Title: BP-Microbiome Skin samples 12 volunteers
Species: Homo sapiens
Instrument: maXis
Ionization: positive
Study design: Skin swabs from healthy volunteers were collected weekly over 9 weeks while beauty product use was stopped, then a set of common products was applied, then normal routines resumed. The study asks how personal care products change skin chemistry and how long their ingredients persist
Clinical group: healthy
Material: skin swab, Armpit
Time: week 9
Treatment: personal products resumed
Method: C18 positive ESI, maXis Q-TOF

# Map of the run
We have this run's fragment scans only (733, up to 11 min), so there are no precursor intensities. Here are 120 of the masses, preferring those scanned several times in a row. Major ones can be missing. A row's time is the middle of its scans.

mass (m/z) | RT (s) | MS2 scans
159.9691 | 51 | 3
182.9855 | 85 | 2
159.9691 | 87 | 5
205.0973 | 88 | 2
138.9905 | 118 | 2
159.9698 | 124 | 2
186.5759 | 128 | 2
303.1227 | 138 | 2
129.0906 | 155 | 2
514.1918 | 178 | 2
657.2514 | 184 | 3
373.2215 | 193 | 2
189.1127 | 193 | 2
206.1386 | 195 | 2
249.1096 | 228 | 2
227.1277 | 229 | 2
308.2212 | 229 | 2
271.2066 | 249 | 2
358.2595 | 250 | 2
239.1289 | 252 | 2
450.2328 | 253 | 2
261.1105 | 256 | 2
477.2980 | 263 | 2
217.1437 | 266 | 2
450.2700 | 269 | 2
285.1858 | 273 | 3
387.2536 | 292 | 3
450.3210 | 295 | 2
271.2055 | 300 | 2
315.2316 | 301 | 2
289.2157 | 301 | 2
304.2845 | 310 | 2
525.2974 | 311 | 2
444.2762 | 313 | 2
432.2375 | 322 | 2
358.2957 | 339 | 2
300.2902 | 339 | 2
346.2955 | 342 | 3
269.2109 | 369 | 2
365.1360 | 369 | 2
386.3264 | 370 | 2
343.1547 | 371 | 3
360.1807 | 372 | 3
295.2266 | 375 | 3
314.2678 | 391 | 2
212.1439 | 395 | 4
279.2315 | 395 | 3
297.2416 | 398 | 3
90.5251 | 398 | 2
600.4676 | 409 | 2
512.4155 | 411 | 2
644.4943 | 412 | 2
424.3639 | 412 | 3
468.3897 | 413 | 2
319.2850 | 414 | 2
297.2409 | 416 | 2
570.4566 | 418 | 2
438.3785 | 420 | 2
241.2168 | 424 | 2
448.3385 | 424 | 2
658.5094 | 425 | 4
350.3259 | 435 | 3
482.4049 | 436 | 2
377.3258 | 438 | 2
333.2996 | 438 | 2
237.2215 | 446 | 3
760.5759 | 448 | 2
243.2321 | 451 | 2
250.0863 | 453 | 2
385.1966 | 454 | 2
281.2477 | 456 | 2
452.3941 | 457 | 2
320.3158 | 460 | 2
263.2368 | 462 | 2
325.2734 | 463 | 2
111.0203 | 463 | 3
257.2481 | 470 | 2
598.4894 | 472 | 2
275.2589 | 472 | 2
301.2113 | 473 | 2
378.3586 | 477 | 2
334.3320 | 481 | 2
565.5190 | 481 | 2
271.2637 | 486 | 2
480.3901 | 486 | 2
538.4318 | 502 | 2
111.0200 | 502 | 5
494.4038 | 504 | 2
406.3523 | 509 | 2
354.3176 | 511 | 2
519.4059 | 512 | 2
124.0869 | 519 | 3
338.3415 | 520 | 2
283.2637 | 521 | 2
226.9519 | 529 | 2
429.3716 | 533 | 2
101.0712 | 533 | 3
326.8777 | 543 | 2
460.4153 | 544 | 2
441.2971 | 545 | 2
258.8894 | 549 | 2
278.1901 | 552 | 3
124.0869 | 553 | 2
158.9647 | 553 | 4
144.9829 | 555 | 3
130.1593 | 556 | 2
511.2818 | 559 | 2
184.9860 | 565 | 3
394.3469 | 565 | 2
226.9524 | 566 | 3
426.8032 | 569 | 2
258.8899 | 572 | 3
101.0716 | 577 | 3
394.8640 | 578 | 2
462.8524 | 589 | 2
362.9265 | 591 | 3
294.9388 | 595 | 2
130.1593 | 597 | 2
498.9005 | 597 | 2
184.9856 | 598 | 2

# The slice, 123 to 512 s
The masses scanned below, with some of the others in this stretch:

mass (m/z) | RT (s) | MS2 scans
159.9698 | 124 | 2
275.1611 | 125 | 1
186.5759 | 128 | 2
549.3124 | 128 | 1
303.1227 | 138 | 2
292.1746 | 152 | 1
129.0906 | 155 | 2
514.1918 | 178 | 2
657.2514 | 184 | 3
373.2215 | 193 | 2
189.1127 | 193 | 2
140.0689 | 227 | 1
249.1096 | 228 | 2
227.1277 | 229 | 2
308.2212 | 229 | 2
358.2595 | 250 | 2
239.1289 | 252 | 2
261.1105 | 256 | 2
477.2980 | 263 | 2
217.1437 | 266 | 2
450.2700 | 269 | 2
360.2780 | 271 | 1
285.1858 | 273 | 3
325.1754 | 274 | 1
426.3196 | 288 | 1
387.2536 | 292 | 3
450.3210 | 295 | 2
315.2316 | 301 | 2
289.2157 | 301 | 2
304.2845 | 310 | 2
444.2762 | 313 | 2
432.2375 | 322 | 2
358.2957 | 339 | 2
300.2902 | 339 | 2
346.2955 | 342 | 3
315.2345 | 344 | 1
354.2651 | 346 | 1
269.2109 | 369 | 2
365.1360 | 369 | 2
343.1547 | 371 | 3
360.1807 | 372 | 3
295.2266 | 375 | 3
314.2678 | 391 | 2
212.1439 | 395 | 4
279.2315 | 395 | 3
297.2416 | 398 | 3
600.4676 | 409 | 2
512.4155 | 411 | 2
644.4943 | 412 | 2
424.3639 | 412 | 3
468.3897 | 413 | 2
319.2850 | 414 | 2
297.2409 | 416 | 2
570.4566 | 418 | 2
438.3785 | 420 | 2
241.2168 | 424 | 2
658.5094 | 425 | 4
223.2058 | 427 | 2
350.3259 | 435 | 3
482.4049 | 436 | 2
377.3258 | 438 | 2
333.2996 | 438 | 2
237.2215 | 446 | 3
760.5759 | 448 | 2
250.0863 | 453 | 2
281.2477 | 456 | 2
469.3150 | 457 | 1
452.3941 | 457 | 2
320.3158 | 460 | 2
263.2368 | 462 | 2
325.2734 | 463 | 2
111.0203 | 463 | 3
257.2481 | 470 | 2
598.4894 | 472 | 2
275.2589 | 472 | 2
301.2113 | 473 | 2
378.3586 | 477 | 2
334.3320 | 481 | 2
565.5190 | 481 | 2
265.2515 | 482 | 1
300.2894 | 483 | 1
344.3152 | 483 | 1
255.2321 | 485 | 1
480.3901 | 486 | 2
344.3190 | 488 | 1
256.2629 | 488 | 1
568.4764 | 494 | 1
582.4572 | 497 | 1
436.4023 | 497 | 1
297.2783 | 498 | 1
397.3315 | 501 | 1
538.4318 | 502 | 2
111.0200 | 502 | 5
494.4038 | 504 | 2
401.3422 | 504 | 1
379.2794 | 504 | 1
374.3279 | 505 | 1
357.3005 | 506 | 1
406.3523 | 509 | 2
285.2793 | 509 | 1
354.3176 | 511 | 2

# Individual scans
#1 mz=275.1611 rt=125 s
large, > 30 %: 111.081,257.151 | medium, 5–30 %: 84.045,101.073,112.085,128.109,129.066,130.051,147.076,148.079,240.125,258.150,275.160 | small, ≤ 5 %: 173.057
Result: C12H23N2O5+; most likely C12H22N2O5 as [M+H]+. No structure assigned. Confidence 0.95. Likely class: Carboxylic acids and derivatives.
Fragment ions: 257.151 C12H21N2O4+ | 173.057 C6H9N2O4+ | 147.076 C5H11N2O3+ | 130.051 C5H8NO3+ | 129.066 C5H9N2O2+ | 111.081 C7H11O+ | 84.045 C4H6NO+

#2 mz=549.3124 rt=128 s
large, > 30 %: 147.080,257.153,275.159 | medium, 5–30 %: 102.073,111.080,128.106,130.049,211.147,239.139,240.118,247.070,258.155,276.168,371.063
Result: Appears at about the same time as scan 1, and the two masses fit one molecule, C12H22N2O5, as [M+H]+ there and [2M+H]+ here. The ion is then C24H45N4O10+.
Fragment ions: 275.159 C12H23N2O5+ | 257.153 C17H21O2+ | 247.070 C12H11N2O4+ | 240.118 C7H18N3O6+ | 239.139 C12H19N2O3+ | 211.147 C16H19+ | 147.080 C10H11O+ | 130.049 C5H8NO3+ | 111.080 C7H11O+

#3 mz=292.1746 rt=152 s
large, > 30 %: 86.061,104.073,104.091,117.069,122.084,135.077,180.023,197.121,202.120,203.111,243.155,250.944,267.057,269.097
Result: Small ions: 86.061 C4H8NO+.

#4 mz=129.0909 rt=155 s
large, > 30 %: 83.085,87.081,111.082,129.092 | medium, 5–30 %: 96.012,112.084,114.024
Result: C7H13O2+; most likely C7H12O2 as [M+H]+. No structure assigned. Confidence 0.96.
Chance of each structure for C7H12O2 [M+H]+: 5-propyloxolan-2-one, CCCC1CCC(=O)O1: 19% | 4-methyl-4-propan-2-yloxetan-2-one, CC(C)C1(C)CC(=O)O1: 4% | 5-Methylhexane-2,3-dione, CC(=O)C(=O)CC(C)C: 3% | not listed: 74%
Fragment ions: 129.092 precursor | 87.081 C5H11O+ | 83.085 C6H11+

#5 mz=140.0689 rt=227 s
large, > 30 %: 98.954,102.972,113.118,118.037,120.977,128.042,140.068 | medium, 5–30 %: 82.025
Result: Ion formula probably C5H11NNaO2+. This ion alone may not settle the call. Some main peaks are unassigned, so the spectrum may be mixed.

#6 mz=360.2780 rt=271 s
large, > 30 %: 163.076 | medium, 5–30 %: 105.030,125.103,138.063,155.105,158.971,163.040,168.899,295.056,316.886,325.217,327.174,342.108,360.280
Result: Ion formula probably C19H38NO5+. This scan alone may not settle the call. Some main peaks are unassigned, so the spectrum may be mixed.

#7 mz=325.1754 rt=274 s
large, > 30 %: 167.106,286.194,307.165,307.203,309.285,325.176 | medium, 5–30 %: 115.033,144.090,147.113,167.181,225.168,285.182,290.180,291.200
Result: Precursor loses H2O to 307.165. Small ions: 167.181 C12H23+.

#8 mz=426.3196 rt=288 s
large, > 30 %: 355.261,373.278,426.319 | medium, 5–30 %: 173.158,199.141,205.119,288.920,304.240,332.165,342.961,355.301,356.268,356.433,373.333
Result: Ion formula probably C24H44NO5+. Some main peaks are unassigned, so the spectrum may be mixed.

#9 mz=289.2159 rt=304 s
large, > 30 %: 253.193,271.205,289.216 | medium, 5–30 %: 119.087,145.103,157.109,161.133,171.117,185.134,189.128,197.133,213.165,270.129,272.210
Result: Ion formula C19H29O2+; adduct and structure open. Confidence 1.00.
Chance of each structure for C19H28O2 [M+H]+: androstanedione, CC12CCC3C(CCC4CC(=O)CCC43C)C1CCC2=O: 6% | CC12CC3CCC4CC(=O)CCC4(C)C3CC1CCC2=O: 4% | not listed: 90%
Fragment ions: 289.216 precursor | 271.205 C19H27O+ | 253.193 C19H25+ | 213.165 C16H21+ | 189.128 C13H17O+ | 185.134 C14H17+ | 171.117 C13H15+ | 161.133 C12H17+ | 119.087 C9H11+

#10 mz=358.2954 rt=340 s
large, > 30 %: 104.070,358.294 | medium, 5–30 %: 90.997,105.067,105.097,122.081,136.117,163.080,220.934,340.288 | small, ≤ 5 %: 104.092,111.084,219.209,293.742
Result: Ion formula C20H40NO4+; adduct and structure open. Confidence 0.94.
Fragment ions: 358.294 precursor | 122.081 C4H12NO3+ | 104.070 C4H10NO2+

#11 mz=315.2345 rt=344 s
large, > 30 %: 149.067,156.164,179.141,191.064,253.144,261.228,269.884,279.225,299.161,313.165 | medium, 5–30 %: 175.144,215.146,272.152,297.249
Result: Ion formula C21H31O2+; adduct and structure open. This scan alone may not settle the call. Some main peaks are unassigned, so the spectrum may be mixed.

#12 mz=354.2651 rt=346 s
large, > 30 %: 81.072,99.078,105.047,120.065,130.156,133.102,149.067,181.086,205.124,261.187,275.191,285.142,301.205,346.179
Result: Ion formula probably C20H36NO4+. Some main peaks are unassigned, so the spectrum may be mixed.

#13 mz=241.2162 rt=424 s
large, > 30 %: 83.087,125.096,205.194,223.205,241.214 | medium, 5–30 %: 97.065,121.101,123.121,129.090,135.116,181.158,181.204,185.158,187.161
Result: Ion formula C15H29O2+; adduct and structure open. Confidence 1.00.
Fragment ions: 241.214 precursor | 223.205 C15H27O+ | 205.194 C15H25+ | 181.158 C12H21O+ | 129.090 C7H13O2+ | 125.096 C8H13O+ | 121.101 C9H13+ | 97.065 C6H9O+ | 83.087 C6H11+

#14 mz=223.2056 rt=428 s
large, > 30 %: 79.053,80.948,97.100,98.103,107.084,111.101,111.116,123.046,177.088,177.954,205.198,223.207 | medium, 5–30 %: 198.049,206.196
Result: Ion formula probably C15H27O+. Some main peaks are unassigned, so the spectrum may be mixed.

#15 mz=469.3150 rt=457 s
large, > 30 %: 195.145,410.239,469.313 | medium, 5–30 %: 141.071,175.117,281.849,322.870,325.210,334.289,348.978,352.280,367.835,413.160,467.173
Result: Ion formula probably C24H46NaO7+. This ion alone may not settle the call. Some main peaks are unassigned, so the spectrum may be mixed.

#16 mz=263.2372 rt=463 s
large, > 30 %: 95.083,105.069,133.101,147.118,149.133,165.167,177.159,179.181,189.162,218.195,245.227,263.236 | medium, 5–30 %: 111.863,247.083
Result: Ion formula C18H31O+; adduct and structure open. Confidence 0.97.
Fragment ions: 263.236 precursor | 245.227 C18H29+ | 189.162 C14H21+ | 149.133 C11H17+ | 147.118 C11H15+ | 133.101 C10H13+ | 105.069 C8H9+

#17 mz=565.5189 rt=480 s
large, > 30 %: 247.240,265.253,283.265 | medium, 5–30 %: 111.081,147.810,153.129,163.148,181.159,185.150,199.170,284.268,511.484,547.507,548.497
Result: Ion formula C36H69O4+; adduct and structure open. Confidence 0.98.
Fragment ions: 547.507 C36H67O3+ | 511.484 C36H63O+ | 283.265 C18H35O2+ | 265.253 C18H33O+ | 247.240 C18H31+ | 199.170 C12H23O2+ | 181.159 C12H21O+ | 163.148 C12H19+ | 153.129 C10H17O+ | 111.081 C7H11O+

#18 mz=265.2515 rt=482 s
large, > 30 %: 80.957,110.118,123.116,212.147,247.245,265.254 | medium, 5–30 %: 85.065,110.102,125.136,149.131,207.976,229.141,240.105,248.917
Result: Ion formula C18H33O+; adduct and structure open. This scan alone may not settle the call. Some main peaks are unassigned, so the spectrum may be mixed.

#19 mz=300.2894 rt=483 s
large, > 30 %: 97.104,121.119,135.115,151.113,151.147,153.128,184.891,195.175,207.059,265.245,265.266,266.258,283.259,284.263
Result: Ion formula probably C18H38NO2+. Some main peaks are unassigned, so the spectrum may be mixed.

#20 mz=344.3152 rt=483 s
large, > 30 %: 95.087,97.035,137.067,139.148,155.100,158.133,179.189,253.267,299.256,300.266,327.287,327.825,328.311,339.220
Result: Ion formula probably C20H42NO3+. Some main peaks are unassigned, so the spectrum may be mixed.

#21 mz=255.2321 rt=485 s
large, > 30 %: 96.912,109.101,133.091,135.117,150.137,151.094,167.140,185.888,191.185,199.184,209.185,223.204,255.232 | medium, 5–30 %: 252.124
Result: Ion formula probably C16H31O2+. This scan alone may not settle the call. Some main peaks are unassigned, so the spectrum may be mixed.

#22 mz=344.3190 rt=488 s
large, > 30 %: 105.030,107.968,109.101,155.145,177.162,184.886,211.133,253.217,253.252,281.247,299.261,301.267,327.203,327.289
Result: Ion formula probably C20H42NO3+. This scan alone may not settle the call. Some main peaks are unassigned, so the spectrum may be mixed.

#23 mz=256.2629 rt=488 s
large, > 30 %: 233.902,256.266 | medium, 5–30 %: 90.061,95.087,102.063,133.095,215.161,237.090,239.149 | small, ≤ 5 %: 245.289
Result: Ion formula probably C16H34NO+. This scan alone may not settle the call. Some main peaks are unassigned, so the spectrum may be mixed.

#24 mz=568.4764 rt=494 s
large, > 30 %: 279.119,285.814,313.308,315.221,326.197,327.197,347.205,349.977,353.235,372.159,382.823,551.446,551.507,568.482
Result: Ion formula probably C30H66NO8+. This scan alone may not settle the call. Some main peaks are unassigned, so the spectrum may be mixed.

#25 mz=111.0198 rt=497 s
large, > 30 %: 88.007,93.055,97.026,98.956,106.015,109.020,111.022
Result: Ion formula probably C2H8O3P+. This scan alone may not settle the call. Some main peaks are unassigned, so the spectrum may be mixed.

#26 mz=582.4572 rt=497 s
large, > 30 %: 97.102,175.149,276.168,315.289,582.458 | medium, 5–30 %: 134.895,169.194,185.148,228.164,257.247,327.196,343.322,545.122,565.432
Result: Precursor loses NH3 to 565.432. Small ions: 169.194 C12H25+, 97.102 C7H13+.

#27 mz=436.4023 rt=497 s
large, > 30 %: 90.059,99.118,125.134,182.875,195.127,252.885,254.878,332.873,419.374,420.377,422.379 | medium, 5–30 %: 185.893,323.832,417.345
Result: Ion formula probably C24H54NO5+. This scan alone may not settle the call. Some main peaks are unassigned, so the spectrum may be mixed.

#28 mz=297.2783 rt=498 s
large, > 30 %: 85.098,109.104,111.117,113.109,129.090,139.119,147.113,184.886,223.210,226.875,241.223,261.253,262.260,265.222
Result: Ion formula probably C19H37O2+. Some main peaks are unassigned, so the spectrum may be mixed.

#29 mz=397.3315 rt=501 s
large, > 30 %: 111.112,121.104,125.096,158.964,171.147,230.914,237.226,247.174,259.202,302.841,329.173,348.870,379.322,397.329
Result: Ion formula probably C24H45O4+. Some main peaks are unassigned, so the spectrum may be mixed.

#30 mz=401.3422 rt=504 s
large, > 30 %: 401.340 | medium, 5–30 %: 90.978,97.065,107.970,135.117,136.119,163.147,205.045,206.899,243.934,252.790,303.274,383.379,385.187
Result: Ion formula probably C27H45O2+. Some main peaks are unassigned, so the spectrum may be mixed.

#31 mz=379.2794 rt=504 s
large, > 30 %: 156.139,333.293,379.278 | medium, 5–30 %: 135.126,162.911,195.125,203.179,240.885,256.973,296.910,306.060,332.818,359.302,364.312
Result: Ion formula probably C21H40NaO4+. This ion alone may not settle the call. Some main peaks are unassigned, so the spectrum may be mixed.

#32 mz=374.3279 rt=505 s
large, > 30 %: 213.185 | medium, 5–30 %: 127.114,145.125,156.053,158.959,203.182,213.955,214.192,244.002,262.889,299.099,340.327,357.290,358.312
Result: Ion formula probably C21H44NO4+. This scan alone may not settle the call. Confidence 0.78.
Fragment ions: 213.185 C13H25O2+

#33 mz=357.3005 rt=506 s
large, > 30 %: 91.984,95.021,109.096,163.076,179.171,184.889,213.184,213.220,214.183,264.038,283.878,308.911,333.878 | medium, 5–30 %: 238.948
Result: Ion formula probably C21H41O4+. Some main peaks are unassigned, so the spectrum may be mixed.

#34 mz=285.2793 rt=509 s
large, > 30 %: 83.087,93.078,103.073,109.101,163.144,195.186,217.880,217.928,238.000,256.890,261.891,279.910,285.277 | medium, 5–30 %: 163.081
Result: Ion formula probably C18H37O2+. This scan alone may not settle the call. Some main peaks are unassigned, so the spectrum may be mixed.

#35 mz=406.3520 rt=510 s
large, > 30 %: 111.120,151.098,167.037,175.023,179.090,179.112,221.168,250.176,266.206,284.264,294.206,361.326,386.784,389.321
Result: Ion formula probably C22H48NO5+. The call may need more than this one scan. Some main peaks are unassigned, so the spectrum may be mixed.

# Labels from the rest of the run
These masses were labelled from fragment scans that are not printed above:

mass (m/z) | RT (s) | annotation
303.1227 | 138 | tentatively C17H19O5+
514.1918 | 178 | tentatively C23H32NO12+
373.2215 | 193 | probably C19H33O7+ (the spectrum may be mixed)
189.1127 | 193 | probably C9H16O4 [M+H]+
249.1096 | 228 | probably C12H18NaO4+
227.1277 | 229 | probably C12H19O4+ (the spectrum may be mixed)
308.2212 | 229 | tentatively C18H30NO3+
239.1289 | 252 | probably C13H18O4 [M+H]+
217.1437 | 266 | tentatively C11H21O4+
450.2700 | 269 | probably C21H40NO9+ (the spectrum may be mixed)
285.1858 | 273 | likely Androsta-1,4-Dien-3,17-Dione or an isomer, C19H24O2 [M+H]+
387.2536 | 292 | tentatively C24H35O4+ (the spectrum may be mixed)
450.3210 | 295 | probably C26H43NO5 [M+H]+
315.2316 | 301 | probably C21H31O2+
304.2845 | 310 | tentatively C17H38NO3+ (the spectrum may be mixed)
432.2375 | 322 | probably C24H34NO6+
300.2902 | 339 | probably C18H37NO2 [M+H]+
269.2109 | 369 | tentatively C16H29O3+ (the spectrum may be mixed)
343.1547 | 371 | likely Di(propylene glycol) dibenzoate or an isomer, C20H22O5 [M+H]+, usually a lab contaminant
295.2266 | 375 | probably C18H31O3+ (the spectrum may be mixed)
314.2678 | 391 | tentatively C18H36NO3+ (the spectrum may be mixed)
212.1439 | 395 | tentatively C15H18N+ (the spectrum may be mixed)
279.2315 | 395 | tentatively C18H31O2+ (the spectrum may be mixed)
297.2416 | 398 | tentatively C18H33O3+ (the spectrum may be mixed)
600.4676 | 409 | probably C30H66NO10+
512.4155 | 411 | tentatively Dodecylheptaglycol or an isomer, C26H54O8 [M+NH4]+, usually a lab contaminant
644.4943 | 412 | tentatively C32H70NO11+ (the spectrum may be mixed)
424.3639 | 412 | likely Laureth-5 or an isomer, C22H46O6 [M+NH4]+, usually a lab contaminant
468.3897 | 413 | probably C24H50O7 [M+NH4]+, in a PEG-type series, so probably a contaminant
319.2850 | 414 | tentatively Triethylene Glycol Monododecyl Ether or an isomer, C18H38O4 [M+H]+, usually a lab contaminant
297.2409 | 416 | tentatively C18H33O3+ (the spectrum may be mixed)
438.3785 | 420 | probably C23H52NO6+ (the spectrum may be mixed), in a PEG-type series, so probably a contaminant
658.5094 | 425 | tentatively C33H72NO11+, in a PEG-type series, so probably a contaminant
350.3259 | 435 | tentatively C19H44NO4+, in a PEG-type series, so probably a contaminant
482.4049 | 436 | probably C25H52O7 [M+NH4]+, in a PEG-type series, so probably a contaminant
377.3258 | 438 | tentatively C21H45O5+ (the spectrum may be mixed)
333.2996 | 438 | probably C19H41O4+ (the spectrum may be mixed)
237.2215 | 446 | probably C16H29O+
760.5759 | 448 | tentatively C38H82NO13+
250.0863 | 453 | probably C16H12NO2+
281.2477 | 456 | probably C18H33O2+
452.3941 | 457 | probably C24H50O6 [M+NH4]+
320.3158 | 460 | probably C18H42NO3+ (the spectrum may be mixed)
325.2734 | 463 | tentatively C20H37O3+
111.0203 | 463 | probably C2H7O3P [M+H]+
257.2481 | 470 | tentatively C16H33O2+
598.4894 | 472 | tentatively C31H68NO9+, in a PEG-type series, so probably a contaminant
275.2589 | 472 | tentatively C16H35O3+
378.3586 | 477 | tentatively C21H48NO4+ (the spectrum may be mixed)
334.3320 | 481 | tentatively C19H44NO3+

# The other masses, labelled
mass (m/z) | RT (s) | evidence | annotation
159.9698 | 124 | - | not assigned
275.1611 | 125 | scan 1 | probably C12H22N2O5 [M+H]+
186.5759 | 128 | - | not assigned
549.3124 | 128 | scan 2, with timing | probably [2M+H]+ of the molecule that gives 275.1611 (C12H22N2O5)
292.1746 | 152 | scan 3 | not assigned
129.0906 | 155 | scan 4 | probably C7H12O2 [M+H]+
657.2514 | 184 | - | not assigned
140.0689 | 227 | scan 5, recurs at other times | tentatively C5H11NNaO2+ (the spectrum may be mixed) (perhaps background, or a peak's tail)
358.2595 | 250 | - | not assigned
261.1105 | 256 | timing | probably [M+Na]+ of the molecule that gives 239.1289 (C13H18O4)
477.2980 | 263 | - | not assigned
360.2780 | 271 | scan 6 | tentatively C19H38NO5+ (the spectrum may be mixed)
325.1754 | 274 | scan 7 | not assigned
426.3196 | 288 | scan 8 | tentatively C24H44NO5+ (the spectrum may be mixed)
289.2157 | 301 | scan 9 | C19H29O2+
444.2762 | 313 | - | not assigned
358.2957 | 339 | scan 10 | C20H40NO4+
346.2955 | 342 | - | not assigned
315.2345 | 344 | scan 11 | probably C21H31O2+ (the spectrum may be mixed)
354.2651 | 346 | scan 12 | tentatively C20H36NO4+ (the spectrum may be mixed)
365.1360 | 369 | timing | probably [M+Na]+ of the molecule that gives 343.1547 (likely Di(propylene glycol) dibenzoate or an isomer), usually a lab contaminant
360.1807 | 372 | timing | probably [M+NH4]+ of the molecule that gives 343.1547 (likely Di(propylene glycol) dibenzoate or an isomer), usually a lab contaminant
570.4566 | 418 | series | probably a PEG-type polymer or detergent, one of a series with steps of C2H4O
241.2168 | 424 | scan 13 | C15H29O2+
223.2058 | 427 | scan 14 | tentatively C15H27O+ (the spectrum may be mixed)
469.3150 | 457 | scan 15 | tentatively C24H46NaO7+ (the spectrum may be mixed)
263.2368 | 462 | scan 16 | C18H31O+
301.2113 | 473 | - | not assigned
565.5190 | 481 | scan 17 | C36H69O4+
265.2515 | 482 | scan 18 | probably C18H33O+ (the spectrum may be mixed)
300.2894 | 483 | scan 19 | tentatively C18H38NO2+ (the spectrum may be mixed)
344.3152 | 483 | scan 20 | tentatively C20H42NO3+ (the spectrum may be mixed)
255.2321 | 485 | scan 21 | tentatively C16H31O2+ (the spectrum may be mixed)
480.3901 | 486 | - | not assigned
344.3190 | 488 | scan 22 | tentatively C20H42NO3+ (the spectrum may be mixed)
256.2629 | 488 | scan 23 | tentatively C16H34NO+ (the spectrum may be mixed)
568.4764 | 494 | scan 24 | tentatively C30H66NO8+ (the spectrum may be mixed)
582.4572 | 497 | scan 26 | not assigned
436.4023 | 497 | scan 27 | tentatively C24H54NO5+ (the spectrum may be mixed)
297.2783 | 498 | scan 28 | tentatively C19H37O2+ (the spectrum may be mixed)
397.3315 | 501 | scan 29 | tentatively C24H45O4+ (the spectrum may be mixed)
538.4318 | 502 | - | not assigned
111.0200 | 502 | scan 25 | tentatively C2H8O3P+ (the spectrum may be mixed)
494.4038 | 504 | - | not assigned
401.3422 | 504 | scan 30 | tentatively C27H45O2+ (the spectrum may be mixed)
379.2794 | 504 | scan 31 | tentatively C21H40NaO4+ (the spectrum may be mixed)
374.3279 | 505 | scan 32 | tentatively C21H44NO4+
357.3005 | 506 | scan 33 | tentatively C21H41O4+ (the spectrum may be mixed)
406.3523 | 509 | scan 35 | tentatively C22H48NO5+ (the spectrum may be mixed)
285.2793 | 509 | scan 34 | tentatively C18H37O2+ (the spectrum may be mixed)
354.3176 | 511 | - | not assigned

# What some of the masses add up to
- At 125 s, 2 masses probably come from one molecule, C12H22N2O5: 275.1611 [M+H]+ and 549.3124 [2M+H]+.
- At 252 s, 2 masses probably come from one molecule, C13H18O4: 239.1289 [M+H]+ and 261.1105 [M+Na]+.
- At 371 s, 3 masses probably come from one molecule, likely Di(propylene glycol) dibenzoate or an isomer (C20H22O5), usually a lab contaminant: 343.1547 [M+H]+, 365.1360 [M+Na]+ and 360.1807 [M+NH4]+.